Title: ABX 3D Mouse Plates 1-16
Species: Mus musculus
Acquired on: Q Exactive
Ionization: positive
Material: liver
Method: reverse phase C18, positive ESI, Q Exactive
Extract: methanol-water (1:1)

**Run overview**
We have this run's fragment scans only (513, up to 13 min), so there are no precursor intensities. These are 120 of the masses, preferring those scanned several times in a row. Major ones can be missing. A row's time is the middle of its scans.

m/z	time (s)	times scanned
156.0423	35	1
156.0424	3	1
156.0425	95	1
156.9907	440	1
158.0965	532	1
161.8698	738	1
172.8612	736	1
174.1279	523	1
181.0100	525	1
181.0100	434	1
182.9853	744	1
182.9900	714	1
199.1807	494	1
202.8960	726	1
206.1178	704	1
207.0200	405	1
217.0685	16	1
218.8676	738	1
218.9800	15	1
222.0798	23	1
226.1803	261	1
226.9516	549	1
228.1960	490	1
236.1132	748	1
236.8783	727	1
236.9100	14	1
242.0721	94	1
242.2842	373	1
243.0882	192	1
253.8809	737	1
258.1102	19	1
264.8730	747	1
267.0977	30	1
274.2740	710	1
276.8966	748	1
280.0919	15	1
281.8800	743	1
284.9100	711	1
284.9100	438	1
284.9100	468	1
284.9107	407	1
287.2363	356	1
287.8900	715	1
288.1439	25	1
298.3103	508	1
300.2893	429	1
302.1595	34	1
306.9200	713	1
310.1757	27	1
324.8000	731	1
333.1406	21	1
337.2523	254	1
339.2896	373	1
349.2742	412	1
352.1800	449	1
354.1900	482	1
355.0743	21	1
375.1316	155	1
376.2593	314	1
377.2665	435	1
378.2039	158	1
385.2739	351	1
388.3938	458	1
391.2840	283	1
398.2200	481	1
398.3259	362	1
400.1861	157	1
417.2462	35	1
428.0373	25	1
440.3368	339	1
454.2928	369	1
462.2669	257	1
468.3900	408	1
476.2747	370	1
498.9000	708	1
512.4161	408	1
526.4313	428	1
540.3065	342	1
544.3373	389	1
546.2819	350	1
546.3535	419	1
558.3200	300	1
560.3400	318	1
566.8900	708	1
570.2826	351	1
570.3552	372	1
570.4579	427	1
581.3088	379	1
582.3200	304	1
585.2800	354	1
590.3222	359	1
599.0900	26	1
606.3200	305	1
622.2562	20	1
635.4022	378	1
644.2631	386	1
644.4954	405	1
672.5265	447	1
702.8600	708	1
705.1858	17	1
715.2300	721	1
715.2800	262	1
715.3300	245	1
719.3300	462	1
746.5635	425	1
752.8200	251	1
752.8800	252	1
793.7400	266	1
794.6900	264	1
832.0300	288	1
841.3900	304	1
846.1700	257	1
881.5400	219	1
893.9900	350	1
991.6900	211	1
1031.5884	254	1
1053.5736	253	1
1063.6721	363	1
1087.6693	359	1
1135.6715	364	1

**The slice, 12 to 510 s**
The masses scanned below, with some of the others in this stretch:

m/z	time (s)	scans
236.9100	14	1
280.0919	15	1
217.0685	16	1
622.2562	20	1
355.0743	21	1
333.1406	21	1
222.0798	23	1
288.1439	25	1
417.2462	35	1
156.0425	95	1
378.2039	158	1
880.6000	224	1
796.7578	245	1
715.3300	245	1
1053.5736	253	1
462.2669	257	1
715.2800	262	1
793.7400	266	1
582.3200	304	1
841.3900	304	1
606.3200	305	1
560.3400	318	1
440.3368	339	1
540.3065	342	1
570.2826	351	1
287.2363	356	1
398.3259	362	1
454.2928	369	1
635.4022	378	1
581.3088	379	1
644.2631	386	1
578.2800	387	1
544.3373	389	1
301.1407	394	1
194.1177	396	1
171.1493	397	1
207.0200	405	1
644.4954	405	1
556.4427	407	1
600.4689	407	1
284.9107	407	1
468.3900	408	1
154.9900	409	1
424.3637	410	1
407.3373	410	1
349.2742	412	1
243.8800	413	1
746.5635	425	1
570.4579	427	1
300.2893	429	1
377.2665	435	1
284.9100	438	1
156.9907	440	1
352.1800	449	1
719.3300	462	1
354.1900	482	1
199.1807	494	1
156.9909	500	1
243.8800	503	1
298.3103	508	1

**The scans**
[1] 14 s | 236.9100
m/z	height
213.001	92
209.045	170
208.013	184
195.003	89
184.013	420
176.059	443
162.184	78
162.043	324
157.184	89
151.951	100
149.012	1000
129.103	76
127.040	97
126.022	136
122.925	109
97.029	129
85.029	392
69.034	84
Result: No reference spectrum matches. No confident formula.

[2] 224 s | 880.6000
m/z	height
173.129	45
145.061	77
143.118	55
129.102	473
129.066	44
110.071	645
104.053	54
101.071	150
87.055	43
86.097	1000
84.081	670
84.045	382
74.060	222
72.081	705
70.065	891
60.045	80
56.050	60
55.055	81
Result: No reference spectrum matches. No confident formula. Small ions: 145.061 C5H9N2O3+, 143.118 C7H15N2O+, 110.071 C5H8N3+, 101.071 C4H9N2O+, 86.097 C5H12N+, 84.081 C5H10N+, 84.045 C4H6NO+, 74.060 C3H8NO+, 72.081 C4H10N+, 70.065 C4H8N+, 60.045 C2H6NO+, 56.050 C3H6N+, 55.055 C4H7+.

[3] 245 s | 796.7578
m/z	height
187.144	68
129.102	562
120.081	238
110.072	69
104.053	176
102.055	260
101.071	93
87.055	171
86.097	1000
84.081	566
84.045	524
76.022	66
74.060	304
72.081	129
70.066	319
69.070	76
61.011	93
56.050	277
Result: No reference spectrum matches. No confident formula. Small ions: 129.102 C6H13N2O+, 120.081 C8H10N+, 102.055 C4H8NO2+, 101.071 C4H9N2O+, 87.055 C3H7N2O+, 86.097 C5H12N+, 84.081 C5H10N+, 84.045 C4H6NO+, 74.060 C3H8NO+, 72.081 C4H10N+, 70.066 C4H8N+, 69.070 C5H9+, 56.050 C3H6N+.

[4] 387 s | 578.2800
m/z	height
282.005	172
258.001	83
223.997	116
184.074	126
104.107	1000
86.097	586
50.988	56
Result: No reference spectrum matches. No confident formula. Small ions: 104.107 C5H14NO+, 86.097 C5H12N+.

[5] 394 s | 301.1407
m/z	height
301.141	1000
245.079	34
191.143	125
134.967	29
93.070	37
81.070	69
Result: Tentative composition C16H22NaO4+. This scan alone may not settle the call.
Annotated peaks: m/z 81.070 C6H9+ | m/z 93.070 C7H9+ | m/z 191.143 C13H19O+ | m/z 245.079 C12H14NaO4+ (loss of C4H8) | m/z 301.141 precursor

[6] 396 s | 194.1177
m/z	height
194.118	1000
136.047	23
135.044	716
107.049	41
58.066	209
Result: [M]+ of C11H16NO2; best candidate, uncertain: (4-carboxyphenyl)methyl-trimethylazanium, C[N+](C)(C)Cc1ccc(C(=O)O)cc1.
Chance of each structure for C11H16NO2 [M]+: (4-carboxyphenyl)methyl-trimethylazanium, C[N+](C)(C)Cc1ccc(C(=O)O)cc1 (58%) | (3-carboxyphenyl)methyl-trimethylazanium, C[N+](C)(C)Cc1cccc(C(=O)O)c1 (6%) | none of these (36%)
Annotated peaks: m/z 58.066 C3H8N+ | m/z 107.049 C7H7O+ (loss of C4H9NO) | m/z 135.044 C8H7O2+ (loss of C3H9N) | m/z 194.118 precursor

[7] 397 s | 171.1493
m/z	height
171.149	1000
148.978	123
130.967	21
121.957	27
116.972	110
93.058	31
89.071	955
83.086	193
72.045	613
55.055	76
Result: [M+H]+ of C9H18N2O; best candidate, uncertain: 3-Cyclohexyl-1,1-dimethylurea, CN(C)C(=O)NC1CCCCC1.
Chance of each structure for C9H18N2O [M+H]+: 3-Cyclohexyl-1,1-dimethylurea, CN(C)C(=O)NC1CCCCC1 (58%) | none of these (42%)
Annotated peaks: m/z 55.055 C4H7+ | m/z 72.045 C3H6NO+ (loss of C6H13N) | m/z 83.086 C6H11+ (loss of C3H8N2O) | m/z 89.071 C3H9N2O+ (loss of C6H10) | m/z 171.149 precursor

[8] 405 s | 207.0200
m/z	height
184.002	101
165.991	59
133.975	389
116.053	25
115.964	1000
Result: Reads as inorganic or metal-containing ion. This scan alone may not settle the call.

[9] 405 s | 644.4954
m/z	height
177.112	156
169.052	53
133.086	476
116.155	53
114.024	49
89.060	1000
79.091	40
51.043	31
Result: Ion C32H70NO11+, likely [M+NH4]+ of C32H66O11; structure open. Likely class: Organooxygen compounds.
Chance of each structure for C32H66O11 [M+NH4]+: CCCCCCCCCCCCOCCOCCOCCOCCOCCOCCOCCOCCOCCOCCO (37%) | CC(C)CC(C)CC(CC(C)C)OCCOCCOCCOCCOCCOCCOCCOCCOCCOCCO (6%) | CCCCCCCCCCC(C)OCCOCCOCCOCCOCCOCCOCCOCCOCCOCCO (in silico) (4%) | none of these (53%)
Annotated peaks: m/z 89.060 C4H9O2+ | m/z 133.086 C6H13O3+ | m/z 177.112 C8H17O4+

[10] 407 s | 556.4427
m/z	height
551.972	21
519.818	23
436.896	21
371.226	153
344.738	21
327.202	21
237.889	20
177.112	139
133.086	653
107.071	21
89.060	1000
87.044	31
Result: [M+NH4]+ of C28H58O9; probably Octaethylene glycol monododecyl ether, CCCCCCCCCCCCOCCOCCOCCOCCOCCOCCOCCOCCO or a near isomer. Likely class: Organooxygen compounds.
Annotated peaks: m/z 89.060 C4H9O2+ | m/z 133.086 C6H13O3+ | m/z 177.112 C8H17O4+

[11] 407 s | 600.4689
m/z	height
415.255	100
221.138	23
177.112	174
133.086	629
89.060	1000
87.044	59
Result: [M+NH4]+ of C30H62O10; probably Polidocanol, CCCCCCCCCCCCOCCOCCOCCOCCOCCOCCOCCOCCOCCO or a near isomer. Likely class: Organooxygen compounds.
Annotated peaks: m/z 87.044 C4H7O2+ | m/z 89.060 C4H9O2+ | m/z 133.086 C6H13O3+ | m/z 177.112 C8H17O4+ | m/z 415.255 C18H39O10+

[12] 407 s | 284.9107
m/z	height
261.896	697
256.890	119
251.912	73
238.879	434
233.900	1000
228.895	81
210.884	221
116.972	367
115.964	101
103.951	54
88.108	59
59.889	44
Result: Reads as inorganic or metal-containing ion.

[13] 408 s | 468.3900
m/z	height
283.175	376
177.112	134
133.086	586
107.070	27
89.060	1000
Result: Ion C24H54NO7+, likely [M+NH4]+ of C24H50O7; structure open. Likely class: Organooxygen compounds.
Chance of each structure for C24H50O7 [M+NH4]+: Hexaethylene glycol monododecyl ether, CCCCCCCCCCCCOCCOCCOCCOCCOCCOCCO (15%) | CCCCCCCCCCC(C)OCCOCCOCCOCCOCCOCCO (in silico) (5%) | CCCCCCCC(CCCC)OCCOCCOCCOCCOCCOCCO (4%) | none of these (76%)
Annotated peaks: m/z 283.175 C12H27O7+

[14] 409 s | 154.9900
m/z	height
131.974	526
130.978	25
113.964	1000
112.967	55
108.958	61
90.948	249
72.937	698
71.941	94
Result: Reads as inorganic or metal-containing ion.

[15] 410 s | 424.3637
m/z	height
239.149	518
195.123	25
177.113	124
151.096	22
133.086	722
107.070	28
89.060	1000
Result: [M+NH4]+ of C22H46O6; probably Laureth-5, CCCCCCCCCCCCOCCOCCOCCOCCOCCO or a near isomer. Likely class: Organooxygen compounds.
Chance of each structure for C22H46O6 [M+NH4]+: Laureth-5, CCCCCCCCCCCCOCCOCCOCCOCCOCCO (49%) | CCCCCCCCCCC(C)OCCOCCOCCOCCOCCO (17%) | CCCCCCCCCC(CC)OCCOCCOCCOCCOCCO (9%) | CCCCCCCC(CCCC)OCCOCCOCCOCCOCCO (4%) | none of these (21%)
Annotated peaks: m/z 239.149 C10H23O6+

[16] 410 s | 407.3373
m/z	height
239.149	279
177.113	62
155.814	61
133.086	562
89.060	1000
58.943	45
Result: Elutes with scan 15, and together they fit one molecule, C22H46O6, as [M+NH4]+ there and [M+H]+ here. [M+H]+ of C22H46O6; probably Laureth-5, CCCCCCCCCCCCOCCOCCOCCOCCOCCO or a near isomer. Likely class: Organooxygen compounds.
Annotated peaks: m/z 239.149 C10H23O6+

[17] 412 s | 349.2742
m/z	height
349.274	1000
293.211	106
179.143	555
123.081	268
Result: The ion is C22H37O3+. This scan alone may not settle the call.
Chance of each structure for C22H36O3 [M+H]+: 12,15-Epoxy-13,14-dimethyleicosa-10,12,14-trienoic acid, CCCCCc1oc(C=CCCCCCCCCC(=O)O)c(C)c1C (37%) | none of these (63%)
Annotated peaks: m/z 123.081 C8H11O+ | m/z 179.143 C12H19O+ | m/z 293.211 C18H29O3+ (loss of C4H8) | m/z 349.274 precursor

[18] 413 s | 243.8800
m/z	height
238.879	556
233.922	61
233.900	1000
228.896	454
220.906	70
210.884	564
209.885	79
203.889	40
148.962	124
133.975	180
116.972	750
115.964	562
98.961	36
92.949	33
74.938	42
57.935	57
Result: Reads as inorganic or metal-containing ion.

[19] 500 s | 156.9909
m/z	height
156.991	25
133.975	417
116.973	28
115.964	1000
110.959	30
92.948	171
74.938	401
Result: Reads as inorganic or metal-containing ion.

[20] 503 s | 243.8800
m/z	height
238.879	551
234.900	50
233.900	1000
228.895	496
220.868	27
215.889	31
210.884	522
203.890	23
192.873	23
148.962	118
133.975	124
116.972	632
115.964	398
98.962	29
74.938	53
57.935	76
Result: Reads as inorganic or metal-containing ion.

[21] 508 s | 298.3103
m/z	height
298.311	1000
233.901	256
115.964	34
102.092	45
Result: The ion is C19H40NO+. This scan alone may not settle the call.

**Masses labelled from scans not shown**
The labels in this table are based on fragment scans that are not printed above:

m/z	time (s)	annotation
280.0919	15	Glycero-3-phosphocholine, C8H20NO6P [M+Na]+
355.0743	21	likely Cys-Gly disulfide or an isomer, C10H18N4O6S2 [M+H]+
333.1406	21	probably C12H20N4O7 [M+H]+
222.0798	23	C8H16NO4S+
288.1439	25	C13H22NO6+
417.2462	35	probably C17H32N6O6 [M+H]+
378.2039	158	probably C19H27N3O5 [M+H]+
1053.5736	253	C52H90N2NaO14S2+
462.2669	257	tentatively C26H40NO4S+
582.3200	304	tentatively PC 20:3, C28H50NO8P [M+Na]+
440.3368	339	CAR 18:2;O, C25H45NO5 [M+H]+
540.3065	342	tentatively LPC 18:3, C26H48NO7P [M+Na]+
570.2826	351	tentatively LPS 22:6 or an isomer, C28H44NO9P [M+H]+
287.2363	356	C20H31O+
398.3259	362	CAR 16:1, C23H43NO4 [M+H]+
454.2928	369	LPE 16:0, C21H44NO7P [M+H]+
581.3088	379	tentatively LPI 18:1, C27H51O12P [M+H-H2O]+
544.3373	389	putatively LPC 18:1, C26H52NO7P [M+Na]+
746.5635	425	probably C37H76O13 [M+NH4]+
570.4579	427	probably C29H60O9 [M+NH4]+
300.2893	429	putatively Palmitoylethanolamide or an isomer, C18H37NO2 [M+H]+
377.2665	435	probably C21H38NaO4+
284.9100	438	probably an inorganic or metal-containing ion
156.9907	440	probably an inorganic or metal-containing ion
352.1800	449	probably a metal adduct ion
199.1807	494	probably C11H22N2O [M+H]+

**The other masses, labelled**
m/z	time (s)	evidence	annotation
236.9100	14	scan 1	unknown
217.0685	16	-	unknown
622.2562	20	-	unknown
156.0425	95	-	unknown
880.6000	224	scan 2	unknown
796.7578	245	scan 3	unknown
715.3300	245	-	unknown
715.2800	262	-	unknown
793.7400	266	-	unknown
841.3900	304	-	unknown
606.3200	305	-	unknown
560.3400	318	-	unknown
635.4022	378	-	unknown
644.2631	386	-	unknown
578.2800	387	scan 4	unknown
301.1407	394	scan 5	tentatively C16H22NaO4+
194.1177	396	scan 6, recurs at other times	tentatively (4-carboxyphenyl)methyl-trimethylazanium, C11H16NO2 [M]+, usually a lab contaminant (perhaps background, or a peak's tail)
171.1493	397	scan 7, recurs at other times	tentatively 3-Cyclohexyl-1,1-dimethylurea, C9H18N2O [M+H]+ (perhaps background, or a peak's tail)
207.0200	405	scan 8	probably an inorganic or metal-containing ion
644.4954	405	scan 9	probably C32H66O11 [M+NH4]+, in a PEG-type series, so probably a contaminant
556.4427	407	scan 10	likely Octaethylene glycol monododecyl ether or an isomer, C28H58O9 [M+NH4]+, usually a lab contaminant
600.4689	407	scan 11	likely Polidocanol or an isomer, C30H62O10 [M+NH4]+, usually a lab contaminant
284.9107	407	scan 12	probably an inorganic or metal-containing ion
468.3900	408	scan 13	probably C24H50O7 [M+NH4]+, in a PEG-type series, so probably a contaminant
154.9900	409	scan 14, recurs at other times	probably an inorganic or metal-containing ion (perhaps background, or a peak's tail)
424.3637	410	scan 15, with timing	probably [M+NH4]+ of the molecule that gives 407.3373 (likely Laureth-5 or an isomer), usually a lab contaminant
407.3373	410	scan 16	likely Laureth-5 or an isomer, C22H46O6 [M+H]+, usually a lab contaminant
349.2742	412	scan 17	probably C22H37O3+
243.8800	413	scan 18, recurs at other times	probably an inorganic or metal-containing ion (perhaps background, or a peak's tail)
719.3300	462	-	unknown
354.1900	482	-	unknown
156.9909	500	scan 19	probably an inorganic or metal-containing ion
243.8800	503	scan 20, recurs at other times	probably an inorganic or metal-containing ion (perhaps background, or a peak's tail)
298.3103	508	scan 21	probably C19H40NO+

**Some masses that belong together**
- At 410 s, 2 masses probably come from one molecule, likely Laureth-5 or an isomer (C22H46O6), usually a lab contaminant: 407.3373 [M+H]+ and 424.3637 [M+NH4]+.